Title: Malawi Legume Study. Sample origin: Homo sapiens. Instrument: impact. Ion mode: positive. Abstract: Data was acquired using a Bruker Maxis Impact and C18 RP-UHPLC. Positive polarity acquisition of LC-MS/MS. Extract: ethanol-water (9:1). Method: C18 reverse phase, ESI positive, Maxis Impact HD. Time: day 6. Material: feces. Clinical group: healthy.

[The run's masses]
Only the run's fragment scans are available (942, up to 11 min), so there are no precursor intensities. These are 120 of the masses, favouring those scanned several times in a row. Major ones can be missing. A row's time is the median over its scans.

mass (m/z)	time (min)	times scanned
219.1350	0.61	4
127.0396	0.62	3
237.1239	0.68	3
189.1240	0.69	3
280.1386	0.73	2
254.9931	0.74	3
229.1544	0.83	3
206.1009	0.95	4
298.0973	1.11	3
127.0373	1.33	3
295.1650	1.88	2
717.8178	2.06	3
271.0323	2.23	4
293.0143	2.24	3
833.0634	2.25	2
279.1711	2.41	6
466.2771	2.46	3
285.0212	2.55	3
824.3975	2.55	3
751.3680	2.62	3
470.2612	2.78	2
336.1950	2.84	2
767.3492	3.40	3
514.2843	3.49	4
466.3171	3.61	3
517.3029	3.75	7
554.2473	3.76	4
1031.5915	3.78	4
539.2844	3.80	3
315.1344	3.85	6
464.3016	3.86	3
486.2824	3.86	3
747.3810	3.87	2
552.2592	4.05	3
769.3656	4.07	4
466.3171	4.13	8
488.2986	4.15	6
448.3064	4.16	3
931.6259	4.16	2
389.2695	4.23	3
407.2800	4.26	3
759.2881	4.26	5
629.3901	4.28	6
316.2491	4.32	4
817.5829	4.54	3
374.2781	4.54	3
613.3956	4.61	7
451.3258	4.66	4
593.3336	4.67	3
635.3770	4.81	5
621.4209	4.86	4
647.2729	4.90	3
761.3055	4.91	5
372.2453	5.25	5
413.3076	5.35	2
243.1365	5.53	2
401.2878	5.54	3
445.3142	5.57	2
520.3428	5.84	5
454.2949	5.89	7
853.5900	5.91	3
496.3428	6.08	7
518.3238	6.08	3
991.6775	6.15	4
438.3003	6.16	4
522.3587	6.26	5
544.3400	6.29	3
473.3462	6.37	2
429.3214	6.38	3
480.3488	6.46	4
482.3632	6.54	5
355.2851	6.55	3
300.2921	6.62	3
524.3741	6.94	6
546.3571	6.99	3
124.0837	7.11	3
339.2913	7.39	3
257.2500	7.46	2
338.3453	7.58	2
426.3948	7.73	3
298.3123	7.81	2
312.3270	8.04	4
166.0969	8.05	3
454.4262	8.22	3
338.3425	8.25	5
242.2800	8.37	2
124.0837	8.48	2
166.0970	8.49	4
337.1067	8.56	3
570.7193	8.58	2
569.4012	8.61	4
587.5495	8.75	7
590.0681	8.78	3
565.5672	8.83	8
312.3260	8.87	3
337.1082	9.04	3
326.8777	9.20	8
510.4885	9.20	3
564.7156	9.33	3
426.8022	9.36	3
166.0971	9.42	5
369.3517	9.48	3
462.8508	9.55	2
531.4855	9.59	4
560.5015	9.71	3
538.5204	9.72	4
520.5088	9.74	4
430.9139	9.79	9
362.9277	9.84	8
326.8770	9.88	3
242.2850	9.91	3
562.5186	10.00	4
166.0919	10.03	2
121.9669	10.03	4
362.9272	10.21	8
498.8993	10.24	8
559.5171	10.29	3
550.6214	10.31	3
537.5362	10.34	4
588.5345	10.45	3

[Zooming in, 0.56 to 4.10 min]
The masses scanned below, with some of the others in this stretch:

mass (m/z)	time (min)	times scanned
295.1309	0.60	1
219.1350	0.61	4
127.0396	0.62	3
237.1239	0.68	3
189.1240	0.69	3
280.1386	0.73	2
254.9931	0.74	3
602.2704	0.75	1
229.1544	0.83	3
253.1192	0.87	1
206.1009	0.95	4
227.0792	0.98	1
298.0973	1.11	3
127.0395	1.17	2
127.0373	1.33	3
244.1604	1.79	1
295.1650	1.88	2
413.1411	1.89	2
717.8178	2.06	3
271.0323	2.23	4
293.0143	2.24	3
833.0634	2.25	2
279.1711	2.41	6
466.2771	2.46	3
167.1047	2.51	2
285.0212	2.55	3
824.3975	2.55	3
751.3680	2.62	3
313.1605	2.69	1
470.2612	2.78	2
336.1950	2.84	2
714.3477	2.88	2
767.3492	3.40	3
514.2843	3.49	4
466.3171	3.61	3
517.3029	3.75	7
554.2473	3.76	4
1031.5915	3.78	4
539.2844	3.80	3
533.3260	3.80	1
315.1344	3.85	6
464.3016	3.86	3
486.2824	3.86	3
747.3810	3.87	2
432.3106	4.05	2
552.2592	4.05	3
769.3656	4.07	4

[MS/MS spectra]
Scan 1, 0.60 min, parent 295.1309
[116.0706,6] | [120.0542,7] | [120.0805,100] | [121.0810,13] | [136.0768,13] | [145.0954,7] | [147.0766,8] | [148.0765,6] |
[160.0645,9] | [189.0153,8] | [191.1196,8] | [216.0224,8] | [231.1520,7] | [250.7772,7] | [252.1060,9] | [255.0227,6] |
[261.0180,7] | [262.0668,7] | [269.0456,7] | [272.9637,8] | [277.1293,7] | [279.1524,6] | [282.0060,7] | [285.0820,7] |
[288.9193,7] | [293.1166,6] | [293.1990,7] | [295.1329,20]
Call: By mass alone: 136.0768 C8H10NO+, 120.0805 C8H10N+, 116.0706 C5H10NO2+. Commonly read as 120.0805 (phenylalanine immonium), though other structures fit.

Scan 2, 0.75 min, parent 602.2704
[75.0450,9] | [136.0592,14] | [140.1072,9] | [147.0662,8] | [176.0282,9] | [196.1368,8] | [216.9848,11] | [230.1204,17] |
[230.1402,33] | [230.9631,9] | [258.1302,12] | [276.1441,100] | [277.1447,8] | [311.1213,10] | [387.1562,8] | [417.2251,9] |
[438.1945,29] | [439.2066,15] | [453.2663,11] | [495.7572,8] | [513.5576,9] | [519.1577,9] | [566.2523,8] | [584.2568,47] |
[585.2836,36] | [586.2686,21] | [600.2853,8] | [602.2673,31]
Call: Likely formula C24H43NO16 ([M+H]+, ion C24H44NO16+). A better scan would help confirm this. Estimated probability 0.75.
Assigned peaks:
75.0450: C3H7O2+
136.0592: C4H10NO4+
140.1072: C8H14NO+
147.0662: C6H11O4+
230.1402: C11H20NO4+
276.1441: C12H22NO6+
438.1945: C18H32NO11+
453.2663: C21H41O10+
584.2568: C24H42NO15+
602.2673: precursor

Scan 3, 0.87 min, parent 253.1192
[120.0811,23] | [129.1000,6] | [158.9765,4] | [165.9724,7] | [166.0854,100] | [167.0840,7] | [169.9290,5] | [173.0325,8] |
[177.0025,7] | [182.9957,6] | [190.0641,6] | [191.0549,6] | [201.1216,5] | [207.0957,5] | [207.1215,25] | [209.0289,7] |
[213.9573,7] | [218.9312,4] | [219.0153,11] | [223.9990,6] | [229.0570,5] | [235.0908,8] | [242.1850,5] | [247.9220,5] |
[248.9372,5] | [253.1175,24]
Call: Ranked ion formulas (unconfirmed): C12H17N2O4+, score 0.09. By mass alone: 120.0811 C8H10N+. Commonly read as 120.0811 (phenylalanine immonium), though other structures fit.

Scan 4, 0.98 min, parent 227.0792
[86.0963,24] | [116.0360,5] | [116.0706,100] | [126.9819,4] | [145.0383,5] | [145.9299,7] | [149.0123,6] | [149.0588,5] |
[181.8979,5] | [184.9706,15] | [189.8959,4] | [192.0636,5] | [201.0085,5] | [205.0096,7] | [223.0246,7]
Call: Tentative composition C11H12N2NaO2+. Another ion of the same compound would help confirm this. Estimated probability 0.64.
Assigned peaks:
116.0706: C5H10NO2+
145.0383: C6H6N2NaO+
149.0588: C9H9O2+

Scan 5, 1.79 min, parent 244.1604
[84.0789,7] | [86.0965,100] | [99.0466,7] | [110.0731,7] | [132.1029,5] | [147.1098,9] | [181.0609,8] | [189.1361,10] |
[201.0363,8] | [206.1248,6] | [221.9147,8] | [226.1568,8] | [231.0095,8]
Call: No confident match or formula.

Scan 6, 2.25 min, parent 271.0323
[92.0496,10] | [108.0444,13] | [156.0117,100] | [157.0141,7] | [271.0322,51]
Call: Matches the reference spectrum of sulfamethizole. Formula C9H10N4O2S2, ion [M+H]+, structure Cc1nnc(NS(=O)(=O)c2ccc(N)cc2)s1. Isomers are not excluded.
Assigned peaks:
92.0496: C6H6N+ (*c1ccc(N)cc1)
108.0444: C6H6NO+
156.0117: C6H6NO2S+ (*S(=O)(=O)c1ccc(N)cc1)
271.0322: precursor

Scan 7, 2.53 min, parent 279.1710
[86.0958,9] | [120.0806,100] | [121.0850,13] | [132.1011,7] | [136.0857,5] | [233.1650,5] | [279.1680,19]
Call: Formula C15H22N2O3, ion [M+H]+. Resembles H-Phe-Leu-OH (CC(C)CC(NC(=O)C(N)Cc1ccccc1)C(=O)O) but not peak for peak; possibly an isomer. Alternative with the same formula: Phenylalanylisoleucine (CCC(C)C(NC(=O)C(N)Cc1ccccc1)C(=O)O).
Assigned peaks:
86.0958: C5H12N+
120.0806: C8H10N+
132.1011: C6H14NO2+
233.1650: C14H21N2O+
279.1680: precursor

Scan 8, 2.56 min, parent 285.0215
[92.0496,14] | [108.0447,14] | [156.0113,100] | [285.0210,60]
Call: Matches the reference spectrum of Sulfachloropyridazine. Formula C10H9ClN4O2S, ion [M+H]+, structure O=S(=O)(Nc1ccc(Cl)nn1)c1ccc(N)cc1. Alternative with the same formula: Sulfaclozine (Nc1ccc(S(=O)(=O)Nc2cncc(Cl)n2)cc1).
Assigned peaks:
92.0496: C6H6N+
108.0447: C6H6NO+
156.0113: C6H6NO2S+
285.0210: precursor

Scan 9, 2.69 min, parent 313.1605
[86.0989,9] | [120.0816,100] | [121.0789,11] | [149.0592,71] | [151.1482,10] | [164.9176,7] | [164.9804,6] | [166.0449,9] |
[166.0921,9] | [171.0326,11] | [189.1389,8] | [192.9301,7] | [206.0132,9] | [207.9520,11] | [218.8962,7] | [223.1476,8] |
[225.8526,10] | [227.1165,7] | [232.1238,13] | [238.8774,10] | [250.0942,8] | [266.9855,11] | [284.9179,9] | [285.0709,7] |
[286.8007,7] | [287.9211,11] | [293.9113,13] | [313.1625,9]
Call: By mass alone: 151.1482 C11H19+, 120.0816 C8H10N+. Commonly read as 120.0816 (phenylalanine immonium), though other structures fit.

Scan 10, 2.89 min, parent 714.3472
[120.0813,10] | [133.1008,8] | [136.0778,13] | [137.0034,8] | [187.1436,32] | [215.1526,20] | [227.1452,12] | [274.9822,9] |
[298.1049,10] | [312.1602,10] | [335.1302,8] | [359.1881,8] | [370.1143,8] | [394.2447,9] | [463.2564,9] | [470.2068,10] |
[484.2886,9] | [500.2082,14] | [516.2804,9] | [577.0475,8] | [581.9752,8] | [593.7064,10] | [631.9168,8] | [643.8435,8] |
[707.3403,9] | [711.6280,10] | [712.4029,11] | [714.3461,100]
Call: By mass alone: 133.1008 C10H13+, 120.0813 C8H10N+. Commonly read as 120.0813 (phenylalanine immonium), though other structures fit.

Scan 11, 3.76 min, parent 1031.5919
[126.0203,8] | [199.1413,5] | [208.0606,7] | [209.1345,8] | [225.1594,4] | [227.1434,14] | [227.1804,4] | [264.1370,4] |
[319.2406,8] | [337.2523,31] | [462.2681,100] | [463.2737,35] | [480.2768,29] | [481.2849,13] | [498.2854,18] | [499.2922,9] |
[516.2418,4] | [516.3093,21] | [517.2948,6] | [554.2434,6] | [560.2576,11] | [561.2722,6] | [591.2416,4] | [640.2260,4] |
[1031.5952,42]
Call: The ion is C52H91N2O14S2+. Estimated probability 1.00. Class: Steroids and steroid derivatives.
Assigned peaks:
208.0606: C10H10NO4+
209.1345: C13H21S+
225.1594: C12H21N2O2+
227.1434: C16H19O+
227.1804: C17H23+
264.1370: C18H18NO+
516.3093: C33H42NO4+
1031.5952: precursor

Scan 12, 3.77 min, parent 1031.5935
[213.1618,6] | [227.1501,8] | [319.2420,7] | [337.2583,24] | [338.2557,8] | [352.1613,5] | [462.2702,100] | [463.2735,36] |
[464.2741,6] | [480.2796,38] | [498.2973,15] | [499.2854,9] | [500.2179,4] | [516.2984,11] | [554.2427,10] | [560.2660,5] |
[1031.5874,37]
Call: The ion is C52H91N2O14S2+. Estimated probability 1.00. Class: Steroids and steroid derivatives.
Assigned peaks:
338.2557: C16H36NO6+
500.2179: C20H38NO11S+
1031.5874: precursor

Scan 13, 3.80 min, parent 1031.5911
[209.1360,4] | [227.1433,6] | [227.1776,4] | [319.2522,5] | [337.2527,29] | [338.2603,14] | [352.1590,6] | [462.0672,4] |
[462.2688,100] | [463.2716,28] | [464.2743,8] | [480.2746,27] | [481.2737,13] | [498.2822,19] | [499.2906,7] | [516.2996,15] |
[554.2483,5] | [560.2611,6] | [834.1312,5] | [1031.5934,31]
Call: The ion is C52H91N2O14S2+. Estimated probability 1.00. Class: Steroids and steroid derivatives.
Assigned peaks:
209.1360: C13H21S+
227.1433: C16H19O+
1031.5934: precursor

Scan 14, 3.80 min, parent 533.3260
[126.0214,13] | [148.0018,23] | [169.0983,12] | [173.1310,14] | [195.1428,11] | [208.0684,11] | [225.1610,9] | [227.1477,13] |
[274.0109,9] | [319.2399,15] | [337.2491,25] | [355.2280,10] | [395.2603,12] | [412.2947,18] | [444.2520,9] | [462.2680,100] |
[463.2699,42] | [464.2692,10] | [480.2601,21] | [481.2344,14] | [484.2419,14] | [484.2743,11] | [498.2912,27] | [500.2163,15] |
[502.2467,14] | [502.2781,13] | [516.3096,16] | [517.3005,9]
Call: [M+NH4]+ of C26H45NO7S: Taurocholic acid, CC(CCC(=O)NCCS(=O)(=O)O)C1CCC2C3C(O)CC4CC(O)CCC4(C)C3CC(O)C12C, or an isomer much like it. Estimated probability 0.93.
Assigned peaks:
126.0214: C2H8NO3S+
169.0983: C8H13N2O2+
225.1610: C12H21N2O2+
227.1477: C13H23OS+
337.2491: C19H33N2O3+
462.2680: C26H40NO4S+
464.2692: C22H42NO7S+
484.2743: C25H42NO6S+
498.2912: C26H44NO6S+
Chance of each structure for C26H45NO7S [M+NH4]+:
48% Taurocholic acid, CC(CCC(=O)NCCS(=O)(=O)O)C1CCC2C3C(O)CC4CC(O)CCC4(C)C3CC(O)C12C
20% CC(CCC(=O)NCCS(=O)(=O)O)C1CCC2C3(O)CCC4CC(O)CCC4(C)C3CC(O)C12C
6% CC(CCC(=O)NCCS(=O)(=O)O)C1CCC2C3CC(O)C4CC(O)CCC4(C)C3CC(O)C12C
5% CC1CC(O)CC2CC(O)C3C(CC(O)C4(C)C(C(C)CCC(=O)NCCS(=O)(=O)O)CCC34)C12
21% something else

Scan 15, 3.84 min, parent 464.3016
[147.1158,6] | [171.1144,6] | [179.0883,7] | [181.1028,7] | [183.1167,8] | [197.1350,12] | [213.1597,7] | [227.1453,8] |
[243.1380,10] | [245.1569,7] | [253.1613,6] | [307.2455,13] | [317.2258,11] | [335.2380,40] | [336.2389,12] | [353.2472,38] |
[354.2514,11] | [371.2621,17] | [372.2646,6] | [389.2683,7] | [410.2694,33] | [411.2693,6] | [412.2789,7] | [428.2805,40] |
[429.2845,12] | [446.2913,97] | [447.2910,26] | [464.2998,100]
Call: Likely formula C26H41NO6 ([M+H]+, ion C26H42NO6+). Estimated probability 0.93. Class: Steroids and steroid derivatives.
Assigned peaks:
147.1158: C11H15+
183.1167: C14H15+
243.1380: C16H19O2+
317.2258: C24H29+
335.2380: C24H31O+
353.2472: C24H33O2+
389.2683: C24H37O4+
410.2694: C26H36NO3+
428.2805: C26H38NO4+
446.2913: C26H40NO5+
464.2998: precursor
Chance of each structure for C26H41NO6 [M+H]+:
44% 7-oxo-glycodeoxycholate, CC(CCC(=O)NCC(=O)O)C1CCC2C3C(=O)CC4CC(O)CCC4(C)C3CC(O)C12C
56% something else

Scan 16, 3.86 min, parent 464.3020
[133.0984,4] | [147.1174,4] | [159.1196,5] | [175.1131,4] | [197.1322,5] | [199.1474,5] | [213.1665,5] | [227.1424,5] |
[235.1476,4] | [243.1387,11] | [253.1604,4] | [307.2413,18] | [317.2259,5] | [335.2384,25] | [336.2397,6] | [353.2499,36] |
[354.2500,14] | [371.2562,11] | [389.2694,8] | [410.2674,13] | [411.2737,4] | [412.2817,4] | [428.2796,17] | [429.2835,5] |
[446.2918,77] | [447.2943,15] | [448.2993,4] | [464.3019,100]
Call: Likely formula C26H41NO6 ([M+H]+, ion C26H42NO6+). Estimated probability 0.91. Class: Steroids and steroid derivatives.
Assigned peaks:
147.1174: C11H15+
175.1131: C12H15O+
197.1322: C15H17+
199.1474: C15H19+
227.1424: C16H19O+
235.1476: C18H19+
243.1387: C16H19O2+
253.1604: C18H21O+
307.2413: C23H31+
317.2259: C24H29+
335.2384: C24H31O+
353.2499: C24H33O2+
371.2562: C24H35O3+
389.2694: C24H37O4+
410.2674: C26H36NO3+
428.2796: C26H38NO4+
446.2918: C26H40NO5+
464.3019: precursor
Chance of each structure for C26H41NO6 [M+H]+:
44% 7-oxo-glycodeoxycholate, CC(CCC(=O)NCC(=O)O)C1CCC2C3C(=O)CC4CC(O)CCC4(C)C3CC(O)C12C
56% something else

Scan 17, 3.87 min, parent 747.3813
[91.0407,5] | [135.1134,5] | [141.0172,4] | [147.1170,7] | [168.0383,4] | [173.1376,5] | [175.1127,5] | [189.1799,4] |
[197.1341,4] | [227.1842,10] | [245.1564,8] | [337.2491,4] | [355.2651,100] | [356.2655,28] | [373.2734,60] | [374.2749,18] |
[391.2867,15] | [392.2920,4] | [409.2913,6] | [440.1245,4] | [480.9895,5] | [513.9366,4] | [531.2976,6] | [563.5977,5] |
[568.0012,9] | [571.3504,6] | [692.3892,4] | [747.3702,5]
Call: Likely formula C36H58O16 ([M+H]+, ion C36H59O16+). Estimated probability 0.93. Class: Steroids and steroid derivatives.
Assigned peaks:
141.0172: C6H5O4+
147.1170: C11H15+
175.1127: C12H15O+
197.1341: C15H17+
355.2651: C24H35O2+
373.2734: C24H37O3+
391.2867: C24H39O4+
409.2913: C31H37+
531.2976: C23H47O13+
571.3504: C30H51O10+
Chance of each structure for C36H58O16 [M+H]+:
9% CC(CCC(=O)O)C1CCC2C3C(O)CC4CC(OC5OC(C(=O)O)C(OC6OC(CO)C(O)C(O)C6O)C(O)C5O)CCC4(C)C3CC(O)C12C (in silico)
7% CC(CCC(=O)O)C1CCC2C3C(O)CC4CC(OC5OC(C(=O)O)C(O)C(OC6OC(CO)C(O)C(O)C6O)C5O)CCC4(C)C3CC(O)C12C (in silico)
84% something else

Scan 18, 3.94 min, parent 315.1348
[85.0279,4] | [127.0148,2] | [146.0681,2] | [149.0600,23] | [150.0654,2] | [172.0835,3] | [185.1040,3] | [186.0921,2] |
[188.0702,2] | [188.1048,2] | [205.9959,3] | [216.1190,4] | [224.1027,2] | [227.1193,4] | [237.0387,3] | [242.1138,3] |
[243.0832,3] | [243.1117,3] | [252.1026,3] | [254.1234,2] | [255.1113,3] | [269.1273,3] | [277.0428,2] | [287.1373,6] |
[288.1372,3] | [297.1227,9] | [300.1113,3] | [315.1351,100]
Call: Likely formula C17H18N2O4 ([M+H]+, ion C17H19N2O4+). Estimated probability 0.80.
Assigned peaks:
85.0279: C4H5O2+
127.0148: C4H3N2O3+
149.0600: C9H9O2+
186.0921: C12H12NO+
188.0702: C11H10NO2+
227.1193: C14H15N2O+
243.1117: C14H15N2O2+
252.1026: C16H14NO2+
255.1113: C15H15N2O2+
269.1273: C16H17N2O2+
287.1373: C16H19N2O3+
297.1227: C17H17N2O3+
315.1351: precursor

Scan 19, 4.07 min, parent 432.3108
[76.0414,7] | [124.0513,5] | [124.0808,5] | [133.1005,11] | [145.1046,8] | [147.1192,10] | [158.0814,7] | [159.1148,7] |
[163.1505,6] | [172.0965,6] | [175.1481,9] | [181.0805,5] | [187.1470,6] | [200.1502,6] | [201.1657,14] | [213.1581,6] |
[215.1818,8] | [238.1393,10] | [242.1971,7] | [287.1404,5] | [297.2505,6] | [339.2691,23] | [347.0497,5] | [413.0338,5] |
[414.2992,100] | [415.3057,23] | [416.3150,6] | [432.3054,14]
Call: The ion is C26H42NO4+. Estimated probability 1.00.
Assigned peaks:
133.1005: C10H13+
158.0814: C7H12NO3+
172.0965: C8H14NO3+
175.1481: C13H19+
187.1470: C14H19+
339.2691: C24H35O+
414.2992: C26H40NO3+

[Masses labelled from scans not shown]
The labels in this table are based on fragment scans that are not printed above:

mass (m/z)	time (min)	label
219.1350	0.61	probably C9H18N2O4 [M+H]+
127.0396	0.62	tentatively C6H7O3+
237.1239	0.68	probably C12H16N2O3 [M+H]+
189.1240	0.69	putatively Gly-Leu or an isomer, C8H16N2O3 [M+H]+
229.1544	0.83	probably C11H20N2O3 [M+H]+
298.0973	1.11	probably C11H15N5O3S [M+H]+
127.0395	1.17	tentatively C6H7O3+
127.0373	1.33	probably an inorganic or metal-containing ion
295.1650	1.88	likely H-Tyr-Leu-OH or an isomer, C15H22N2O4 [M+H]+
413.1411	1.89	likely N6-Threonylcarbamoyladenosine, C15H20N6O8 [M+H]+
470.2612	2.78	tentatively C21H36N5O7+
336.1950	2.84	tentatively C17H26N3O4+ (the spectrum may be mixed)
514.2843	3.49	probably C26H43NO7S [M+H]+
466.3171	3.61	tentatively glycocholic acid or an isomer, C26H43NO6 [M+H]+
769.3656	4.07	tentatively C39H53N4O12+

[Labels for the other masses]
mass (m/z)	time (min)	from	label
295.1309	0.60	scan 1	unlabelled
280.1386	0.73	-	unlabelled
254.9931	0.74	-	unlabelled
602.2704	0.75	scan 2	probably C24H43NO16 [M+H]+
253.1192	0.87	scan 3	unlabelled
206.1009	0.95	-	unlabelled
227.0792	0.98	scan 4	tentatively C11H12N2NaO2+
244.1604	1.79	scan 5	unlabelled
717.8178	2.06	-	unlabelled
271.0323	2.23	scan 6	putatively sulfamethizole, C9H10N4O2S2 [M+H]+, often an added standard
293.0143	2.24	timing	probably [M+Na]+ of the molecule that gives 271.0323 (putatively sulfamethizole), often an added standard
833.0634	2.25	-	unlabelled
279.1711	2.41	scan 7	tentatively H-Phe-Leu-OH or an isomer, C15H22N2O3 [M+H]+
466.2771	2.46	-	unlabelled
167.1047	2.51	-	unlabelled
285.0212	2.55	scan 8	putatively Sulfachloropyridazine or an isomer, C10H9ClN4O2S [M+H]+, often an added standard
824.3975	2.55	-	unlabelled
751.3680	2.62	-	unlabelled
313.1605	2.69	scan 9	unlabelled
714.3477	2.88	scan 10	unlabelled
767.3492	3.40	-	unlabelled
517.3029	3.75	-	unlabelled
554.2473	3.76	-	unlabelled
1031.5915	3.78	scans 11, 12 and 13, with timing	probably [2M+H]+ of the molecule that gives 533.3260 (Taurocholic acid or an isomer)
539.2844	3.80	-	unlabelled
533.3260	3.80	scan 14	Taurocholic acid or an isomer, C26H45NO7S [M+NH4]+
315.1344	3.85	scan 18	probably C17H18N2O4 [M+H]+
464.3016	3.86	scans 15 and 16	probably C26H41NO6 [M+H]+
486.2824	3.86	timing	probably [M+Na]+ of the molecule that gives 464.3016 (C26H41NO6)
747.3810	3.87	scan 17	probably C36H58O16 [M+H]+
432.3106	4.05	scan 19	C26H42NO4+
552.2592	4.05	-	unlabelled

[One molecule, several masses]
- At 2.23 min, 2 masses probably come from one molecule, putatively sulfamethizole (C9H10N4O2S2), often an added standard: 271.0323 [M+H]+ and 293.0143 [M+Na]+.
- At 3.80 min, 2 masses probably come from one molecule, Taurocholic acid or an isomer (C26H45NO7S): 533.3260 [M+NH4]+ and 1031.5915 [2M+H]+.
- At 3.86 min, 2 masses probably come from one molecule, C26H41NO6: 464.3016 [M+H]+ and 486.2824 [M+Na]+.